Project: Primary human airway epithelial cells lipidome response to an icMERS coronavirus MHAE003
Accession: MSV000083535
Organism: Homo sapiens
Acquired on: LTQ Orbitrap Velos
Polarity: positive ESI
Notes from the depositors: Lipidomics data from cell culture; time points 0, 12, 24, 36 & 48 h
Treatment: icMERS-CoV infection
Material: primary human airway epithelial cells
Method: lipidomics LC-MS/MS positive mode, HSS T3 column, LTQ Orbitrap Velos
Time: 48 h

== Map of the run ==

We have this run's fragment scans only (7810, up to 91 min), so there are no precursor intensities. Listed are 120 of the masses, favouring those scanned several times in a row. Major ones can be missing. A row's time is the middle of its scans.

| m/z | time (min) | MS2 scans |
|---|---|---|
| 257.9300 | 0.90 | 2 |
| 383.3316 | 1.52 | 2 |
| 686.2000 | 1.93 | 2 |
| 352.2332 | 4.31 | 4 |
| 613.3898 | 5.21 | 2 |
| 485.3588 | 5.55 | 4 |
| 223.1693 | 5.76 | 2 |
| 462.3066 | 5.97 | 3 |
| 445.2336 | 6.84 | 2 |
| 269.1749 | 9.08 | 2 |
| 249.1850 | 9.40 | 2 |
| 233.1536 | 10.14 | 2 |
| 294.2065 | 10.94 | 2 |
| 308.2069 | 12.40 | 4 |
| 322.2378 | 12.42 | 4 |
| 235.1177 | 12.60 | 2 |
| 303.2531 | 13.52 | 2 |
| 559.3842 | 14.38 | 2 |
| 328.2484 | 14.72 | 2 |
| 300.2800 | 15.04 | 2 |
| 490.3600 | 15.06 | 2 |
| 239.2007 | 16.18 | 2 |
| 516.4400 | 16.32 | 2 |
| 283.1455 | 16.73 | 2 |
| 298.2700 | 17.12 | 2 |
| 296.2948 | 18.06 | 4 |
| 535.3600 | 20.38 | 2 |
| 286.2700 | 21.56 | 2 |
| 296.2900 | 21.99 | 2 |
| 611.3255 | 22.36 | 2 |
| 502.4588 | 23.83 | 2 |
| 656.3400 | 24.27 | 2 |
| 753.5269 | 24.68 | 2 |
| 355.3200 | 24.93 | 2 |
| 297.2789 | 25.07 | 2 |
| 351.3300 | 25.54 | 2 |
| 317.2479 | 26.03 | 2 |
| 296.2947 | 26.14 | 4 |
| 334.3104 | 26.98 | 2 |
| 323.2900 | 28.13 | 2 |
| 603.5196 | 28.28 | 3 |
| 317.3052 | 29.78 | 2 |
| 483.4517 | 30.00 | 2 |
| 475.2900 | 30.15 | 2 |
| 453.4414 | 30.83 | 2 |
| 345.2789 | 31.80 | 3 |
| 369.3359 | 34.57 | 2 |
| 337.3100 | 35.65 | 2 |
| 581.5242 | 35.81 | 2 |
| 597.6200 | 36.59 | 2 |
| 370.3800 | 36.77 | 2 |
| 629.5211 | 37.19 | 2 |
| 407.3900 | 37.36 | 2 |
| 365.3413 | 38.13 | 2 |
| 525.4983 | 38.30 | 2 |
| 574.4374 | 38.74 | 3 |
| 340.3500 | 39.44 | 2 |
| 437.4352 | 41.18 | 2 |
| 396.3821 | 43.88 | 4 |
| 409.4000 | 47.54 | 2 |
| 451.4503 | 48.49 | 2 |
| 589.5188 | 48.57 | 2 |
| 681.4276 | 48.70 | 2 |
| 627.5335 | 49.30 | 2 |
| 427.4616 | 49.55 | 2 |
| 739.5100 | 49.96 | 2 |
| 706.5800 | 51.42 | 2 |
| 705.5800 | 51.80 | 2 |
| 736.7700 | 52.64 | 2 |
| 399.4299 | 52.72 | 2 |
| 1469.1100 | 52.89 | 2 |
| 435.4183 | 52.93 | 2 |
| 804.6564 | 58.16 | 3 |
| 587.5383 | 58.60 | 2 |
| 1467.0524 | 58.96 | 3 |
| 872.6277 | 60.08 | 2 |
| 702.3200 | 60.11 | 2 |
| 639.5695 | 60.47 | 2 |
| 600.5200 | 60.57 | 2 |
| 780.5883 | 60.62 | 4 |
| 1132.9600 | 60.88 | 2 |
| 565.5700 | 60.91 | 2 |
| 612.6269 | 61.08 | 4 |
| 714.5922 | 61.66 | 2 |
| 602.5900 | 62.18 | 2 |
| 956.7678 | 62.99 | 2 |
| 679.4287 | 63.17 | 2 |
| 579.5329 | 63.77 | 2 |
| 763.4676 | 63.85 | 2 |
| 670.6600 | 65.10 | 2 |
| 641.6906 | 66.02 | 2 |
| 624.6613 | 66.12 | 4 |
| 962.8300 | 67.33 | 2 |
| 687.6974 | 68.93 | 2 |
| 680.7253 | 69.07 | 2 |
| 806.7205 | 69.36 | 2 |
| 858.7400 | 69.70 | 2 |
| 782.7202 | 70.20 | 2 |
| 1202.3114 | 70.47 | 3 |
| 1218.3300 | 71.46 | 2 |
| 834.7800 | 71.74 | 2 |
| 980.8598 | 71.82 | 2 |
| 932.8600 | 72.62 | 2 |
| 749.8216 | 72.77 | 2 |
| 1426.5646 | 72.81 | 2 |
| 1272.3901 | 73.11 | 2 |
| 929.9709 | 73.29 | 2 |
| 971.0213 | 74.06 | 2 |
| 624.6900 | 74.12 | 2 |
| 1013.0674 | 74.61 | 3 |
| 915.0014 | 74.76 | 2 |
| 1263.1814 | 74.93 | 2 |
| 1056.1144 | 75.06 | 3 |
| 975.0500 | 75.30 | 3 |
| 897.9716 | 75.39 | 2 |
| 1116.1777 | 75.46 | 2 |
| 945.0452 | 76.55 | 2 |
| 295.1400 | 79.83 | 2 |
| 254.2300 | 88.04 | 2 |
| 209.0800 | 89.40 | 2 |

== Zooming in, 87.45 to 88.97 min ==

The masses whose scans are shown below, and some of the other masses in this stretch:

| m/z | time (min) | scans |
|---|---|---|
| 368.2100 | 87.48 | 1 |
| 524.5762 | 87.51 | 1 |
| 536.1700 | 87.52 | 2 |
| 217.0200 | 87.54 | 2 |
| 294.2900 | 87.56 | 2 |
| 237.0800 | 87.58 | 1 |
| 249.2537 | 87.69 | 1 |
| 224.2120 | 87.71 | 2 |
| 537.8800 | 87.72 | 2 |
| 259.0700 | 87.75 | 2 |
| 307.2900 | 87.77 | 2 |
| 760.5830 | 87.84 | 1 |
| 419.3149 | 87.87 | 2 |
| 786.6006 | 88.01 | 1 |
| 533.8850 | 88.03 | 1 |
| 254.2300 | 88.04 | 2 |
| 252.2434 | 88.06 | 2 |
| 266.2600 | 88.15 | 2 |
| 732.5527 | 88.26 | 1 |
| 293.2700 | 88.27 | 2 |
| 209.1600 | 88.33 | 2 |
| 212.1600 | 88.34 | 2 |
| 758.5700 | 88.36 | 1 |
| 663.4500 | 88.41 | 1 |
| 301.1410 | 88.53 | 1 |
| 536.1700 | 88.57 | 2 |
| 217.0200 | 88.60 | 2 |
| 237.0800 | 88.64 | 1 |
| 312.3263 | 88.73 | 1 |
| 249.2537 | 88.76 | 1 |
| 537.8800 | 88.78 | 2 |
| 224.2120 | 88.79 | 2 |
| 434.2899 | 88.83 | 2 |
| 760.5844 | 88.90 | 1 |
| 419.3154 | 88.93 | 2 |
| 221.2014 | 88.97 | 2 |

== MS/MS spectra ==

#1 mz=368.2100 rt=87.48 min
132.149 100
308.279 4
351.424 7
Low-mass fragments fit 132.149 C6H18N3+. Ranked ion formulas (unconfirmed): C25H26N3+, score 0.10.

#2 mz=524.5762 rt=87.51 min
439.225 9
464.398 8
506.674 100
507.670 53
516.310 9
Best ion formula, uncertain: C35H74NO+. A better scan would help confirm this.

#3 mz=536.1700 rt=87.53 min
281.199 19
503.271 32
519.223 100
Reads as siloxane background ion. A better scan would help confirm this. Estimated probability 0.93.

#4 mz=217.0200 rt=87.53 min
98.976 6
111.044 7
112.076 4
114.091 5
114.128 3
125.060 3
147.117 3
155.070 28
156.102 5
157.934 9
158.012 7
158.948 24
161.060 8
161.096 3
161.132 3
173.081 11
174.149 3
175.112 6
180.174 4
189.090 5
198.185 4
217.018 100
No annotation.

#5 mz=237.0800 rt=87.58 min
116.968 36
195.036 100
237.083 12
Reads as inorganic or metal-containing ion. Estimated probability 0.93.

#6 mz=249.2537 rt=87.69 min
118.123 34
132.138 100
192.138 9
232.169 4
Low-mass fragments fit 132.138 C7H18NO+, 118.123 C6H16NO+.

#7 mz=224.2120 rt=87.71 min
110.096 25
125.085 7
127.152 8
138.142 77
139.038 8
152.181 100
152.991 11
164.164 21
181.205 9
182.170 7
Ion formula C13H26N3+; adduct and structure open. A better scan would help confirm this. Much of the strong signal is not assigned to this ion.

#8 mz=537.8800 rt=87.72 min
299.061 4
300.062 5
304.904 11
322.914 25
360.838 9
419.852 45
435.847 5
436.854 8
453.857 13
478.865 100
Reads as inorganic or metal-containing ion. Estimated probability 0.80.

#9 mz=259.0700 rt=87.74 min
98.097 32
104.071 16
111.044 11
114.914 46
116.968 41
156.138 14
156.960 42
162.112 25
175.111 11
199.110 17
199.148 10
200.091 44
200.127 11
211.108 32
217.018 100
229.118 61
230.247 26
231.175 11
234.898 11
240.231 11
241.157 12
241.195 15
Low-mass fragments fit 104.071 C4H10NO2+.

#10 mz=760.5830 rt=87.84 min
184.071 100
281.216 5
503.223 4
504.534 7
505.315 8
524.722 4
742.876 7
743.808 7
Ion formula C42H83NO8P+; adduct and structure open.

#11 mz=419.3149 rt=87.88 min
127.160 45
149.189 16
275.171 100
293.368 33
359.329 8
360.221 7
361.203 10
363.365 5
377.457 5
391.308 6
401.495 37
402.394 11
Best ion formula, uncertain: C26H43O4+. A better scan would help confirm this. Much of the strong signal is not assigned to this ion.

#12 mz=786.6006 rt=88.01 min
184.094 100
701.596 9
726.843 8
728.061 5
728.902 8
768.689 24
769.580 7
Best ion formula, uncertain: C44H85NO8P+. A better scan would help confirm this.

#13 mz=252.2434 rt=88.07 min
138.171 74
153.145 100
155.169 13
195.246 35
Ion formula C15H30N3+; adduct and structure open. A better scan would help confirm this. Much of the strong signal is not assigned to this ion.

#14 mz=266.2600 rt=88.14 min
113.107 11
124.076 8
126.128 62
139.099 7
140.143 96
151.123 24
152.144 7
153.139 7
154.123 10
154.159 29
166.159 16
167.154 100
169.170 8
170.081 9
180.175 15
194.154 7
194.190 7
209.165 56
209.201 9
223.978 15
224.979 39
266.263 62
Low-mass fragments fit 169.170 C10H21N2+, 167.154 C10H19N2+, 166.159 C11H20N+, 154.159 C10H20N+, 153.139 C9H17N2+, 152.144 C10H18N+, 151.123 C9H15N2+, 140.143 C9H18N+, 126.128 C8H16N+, 113.107 C6H13N2+.

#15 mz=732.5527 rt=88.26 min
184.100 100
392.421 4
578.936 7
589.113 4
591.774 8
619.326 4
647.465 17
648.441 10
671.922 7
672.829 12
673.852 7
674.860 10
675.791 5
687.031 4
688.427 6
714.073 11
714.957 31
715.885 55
Best ion formula, uncertain: C40H79NO8P+.

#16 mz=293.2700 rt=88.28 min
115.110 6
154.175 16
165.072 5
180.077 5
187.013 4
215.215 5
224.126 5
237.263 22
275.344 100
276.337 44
Ion formula C17H33N4+; adduct and structure open. A better scan would help confirm this. Much of the strong signal is not assigned to this ion.

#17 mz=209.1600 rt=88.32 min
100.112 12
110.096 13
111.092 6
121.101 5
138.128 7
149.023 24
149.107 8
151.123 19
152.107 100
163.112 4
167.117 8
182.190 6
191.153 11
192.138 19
Not annotated.

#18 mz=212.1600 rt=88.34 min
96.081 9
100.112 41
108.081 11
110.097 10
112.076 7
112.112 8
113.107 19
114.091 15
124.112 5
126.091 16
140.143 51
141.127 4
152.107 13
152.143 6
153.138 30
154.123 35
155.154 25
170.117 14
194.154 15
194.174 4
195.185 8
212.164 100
No annotation.

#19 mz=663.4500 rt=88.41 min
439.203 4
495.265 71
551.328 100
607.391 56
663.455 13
Likely Tris(2,4-di-tert-butylphenyl)phosphate, CC(C)(C)c1ccc(OP(=O)(Oc2ccc(C(C)(C)C)cc2C(C)(C)C)Oc2ccc(C(C)(C)C)cc2C(C)(C)C)c(C(C)(C)C)c1 (C42H63O4P, [M+H]+). Estimated probability 0.80.
Chance of each structure for C42H63O4P [M+H]+: Tris(2,4-di-tert-butylphenyl)phosphate, CC(C)(C)c1ccc(OP(=O)(Oc2ccc(C(C)(C)C)cc2C(C)(C)C)Oc2ccc(C(C)(C)C)cc2C(C)(C)C)c(C(C)(C)C)c1, p=80%; tris(3,5-ditert-butylphenyl) phosphate, CC(C)(C)c1cc(OP(=O)(Oc2cc(C(C)(C)C)cc(C(C)(C)C)c2)Oc2cc(C(C)(C)C)cc(C(C)(C)C)c2)cc(C(C)(C)C)c1, p=4%; none of these, p=16%
Fragment ions: 663.455 precursor; 607.391 C38H56O4P+ (loss of C4H8); 551.328 C34H48O4P+ (loss of C8H16); 495.265 C30H40O4P+ (loss of C12H24); 439.203 C26H32O4P+

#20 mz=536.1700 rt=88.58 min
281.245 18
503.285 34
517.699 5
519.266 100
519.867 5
Reads as siloxane background ion. A better scan would help confirm this. Estimated probability 0.93.

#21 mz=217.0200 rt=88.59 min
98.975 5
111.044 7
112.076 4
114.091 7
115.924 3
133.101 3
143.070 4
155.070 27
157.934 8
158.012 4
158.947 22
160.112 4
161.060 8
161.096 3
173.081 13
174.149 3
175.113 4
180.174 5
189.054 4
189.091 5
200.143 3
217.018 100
Unknown.

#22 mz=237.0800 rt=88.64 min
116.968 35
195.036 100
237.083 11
Reads as inorganic or metal-containing ion. Estimated probability 0.93.

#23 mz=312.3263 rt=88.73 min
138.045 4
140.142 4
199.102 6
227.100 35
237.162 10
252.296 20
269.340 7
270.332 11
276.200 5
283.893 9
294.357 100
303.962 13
Best ion formula, uncertain: C20H42NO+. A better scan would help confirm this. Much of the strong signal is not assigned to this ion.

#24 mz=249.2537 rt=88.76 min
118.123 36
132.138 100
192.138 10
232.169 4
Low-mass fragments fit 132.138 C7H18NO+, 118.123 C6H16NO+.

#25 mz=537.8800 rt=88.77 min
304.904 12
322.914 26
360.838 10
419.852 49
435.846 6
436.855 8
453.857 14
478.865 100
Reads as inorganic or metal-containing ion. Estimated probability 0.80.

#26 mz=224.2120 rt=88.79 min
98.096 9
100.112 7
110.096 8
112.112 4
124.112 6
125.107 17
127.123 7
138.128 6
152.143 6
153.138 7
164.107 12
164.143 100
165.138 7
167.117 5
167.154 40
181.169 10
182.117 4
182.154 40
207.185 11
Ion C13H26N3+, likely [M+H]+ of C13H25N3; structure open. Estimated probability 0.87.
Chance of each structure for C13H25N3 [M+H]+: CC(C)C1N2CC3(C)CN1CC(C)(C2)C3N, p=11%; none of these, p=89%
Fragment ions: 207.185 C13H23N2+ (loss of NH3); 181.169 C11H21N2+ (loss of C2H5N); 167.154 C10H19N2+ (loss of C3H7N); 165.138 C10H17N2+ (loss of C3H9N); 164.143 C11H18N+ (loss of C2H8N2); 153.138 C9H17N2+ (loss of C4H9N); 152.143 C10H18N+ (loss of C3H8N2); 138.128 C9H16N+ (loss of C4H10N2); 127.123 C7H15N2+ (loss of C6H11N); 125.107 C7H13N2+ (loss of C6H13N); 124.112 C8H14N+ (loss of C5H12N2); 112.112 C7H14N+ (loss of C6H12N2); 110.096 C7H12N+ (loss of C6H14N2); 100.112 C6H14N+ (loss of C7H12N2); 98.096 C6H12N+ (loss of C7H14N2)

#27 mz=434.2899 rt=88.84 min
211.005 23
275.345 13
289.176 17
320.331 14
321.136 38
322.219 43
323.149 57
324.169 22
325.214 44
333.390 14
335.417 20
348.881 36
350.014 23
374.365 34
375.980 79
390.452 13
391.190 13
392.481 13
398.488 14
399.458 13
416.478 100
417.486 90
Best ion formula, uncertain: C25H40NO5+. Much of the strong signal is not assigned to this ion.

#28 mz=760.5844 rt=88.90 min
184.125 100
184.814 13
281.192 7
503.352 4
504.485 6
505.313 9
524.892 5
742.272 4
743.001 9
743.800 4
Best ion formula, uncertain: C42H83NO8P+. Estimated probability 0.86. Class: Glycerophospholipids.
Fragment ions: 503.352 C27H52O6P+

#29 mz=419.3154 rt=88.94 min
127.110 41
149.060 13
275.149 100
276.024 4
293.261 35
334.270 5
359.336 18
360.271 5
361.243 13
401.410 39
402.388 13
Best ion formula, uncertain: C26H43O4+. A better scan would help confirm this. Much of the strong signal is not assigned to this ion.

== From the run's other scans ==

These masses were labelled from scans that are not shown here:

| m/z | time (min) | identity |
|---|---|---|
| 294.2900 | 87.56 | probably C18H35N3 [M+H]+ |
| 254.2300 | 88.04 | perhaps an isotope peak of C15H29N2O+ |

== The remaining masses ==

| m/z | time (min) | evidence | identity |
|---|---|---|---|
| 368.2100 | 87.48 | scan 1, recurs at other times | no label (perhaps background, or a peak's tail) |
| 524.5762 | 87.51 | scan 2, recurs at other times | tentatively C35H74NO+ (perhaps background, or a peak's tail) |
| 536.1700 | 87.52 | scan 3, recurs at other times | probably a siloxane background ion (perhaps background, or a peak's tail) |
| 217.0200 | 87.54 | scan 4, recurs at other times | no label (perhaps background, or a peak's tail) |
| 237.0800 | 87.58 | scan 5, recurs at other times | probably an inorganic or metal-containing ion (perhaps background, or a peak's tail) |
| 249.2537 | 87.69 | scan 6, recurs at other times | no label (perhaps background, or a peak's tail) |
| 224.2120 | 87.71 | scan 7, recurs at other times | probably C13H26N3+ (the spectrum may be mixed) (perhaps background, or a peak's tail) |
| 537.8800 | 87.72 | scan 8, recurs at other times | probably an inorganic or metal-containing ion (perhaps background, or a peak's tail) |
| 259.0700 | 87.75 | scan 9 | no label |
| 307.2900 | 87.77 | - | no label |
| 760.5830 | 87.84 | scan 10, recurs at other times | probably C42H83NO8P+ (perhaps background, or a peak's tail) |
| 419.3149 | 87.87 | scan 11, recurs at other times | tentatively C26H43O4+ (the spectrum may be mixed) (perhaps background, or a peak's tail) |
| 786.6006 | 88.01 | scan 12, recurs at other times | tentatively C44H85NO8P+ (perhaps background, or a peak's tail) |
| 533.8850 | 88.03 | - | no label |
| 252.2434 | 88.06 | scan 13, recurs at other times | probably C15H30N3+ (the spectrum may be mixed) (perhaps background, or a peak's tail) |
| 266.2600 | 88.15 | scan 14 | no label |
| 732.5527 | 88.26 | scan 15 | tentatively C40H79NO8P+ |
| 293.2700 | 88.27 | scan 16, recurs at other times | probably C17H33N4+ (the spectrum may be mixed) (perhaps background, or a peak's tail) |
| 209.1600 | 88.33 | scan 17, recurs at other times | no label (perhaps background, or a peak's tail) |
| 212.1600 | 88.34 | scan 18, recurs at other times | no label (perhaps background, or a peak's tail) |
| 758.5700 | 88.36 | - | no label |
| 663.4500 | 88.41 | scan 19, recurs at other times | likely Tris(2,4-di-tert-butylphenyl)phosphate, C42H63O4P [M+H]+, usually a lab contaminant (perhaps background, or a peak's tail) |
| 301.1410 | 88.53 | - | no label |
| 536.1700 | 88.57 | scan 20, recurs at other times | probably a siloxane background ion (perhaps background, or a peak's tail) |
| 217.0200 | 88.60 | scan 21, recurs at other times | no label (perhaps background, or a peak's tail) |
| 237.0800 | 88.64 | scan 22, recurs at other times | probably an inorganic or metal-containing ion (perhaps background, or a peak's tail) |
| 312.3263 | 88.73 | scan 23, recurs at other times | tentatively C20H42NO+ (the spectrum may be mixed) (perhaps background, or a peak's tail) |
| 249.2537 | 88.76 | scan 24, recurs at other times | no label (perhaps background, or a peak's tail) |
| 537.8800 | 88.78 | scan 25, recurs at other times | probably an inorganic or metal-containing ion (perhaps background, or a peak's tail) |
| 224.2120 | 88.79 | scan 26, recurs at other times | probably C13H25N3 [M+H]+ (perhaps background, or a peak's tail) |
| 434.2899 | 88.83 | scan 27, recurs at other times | tentatively C25H40NO5+ (the spectrum may be mixed) (perhaps background, or a peak's tail) |
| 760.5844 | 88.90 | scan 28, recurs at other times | tentatively C42H83NO8P+ (perhaps background, or a peak's tail) |
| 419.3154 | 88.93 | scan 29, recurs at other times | tentatively C26H43O4+ (the spectrum may be mixed) (perhaps background, or a peak's tail) |
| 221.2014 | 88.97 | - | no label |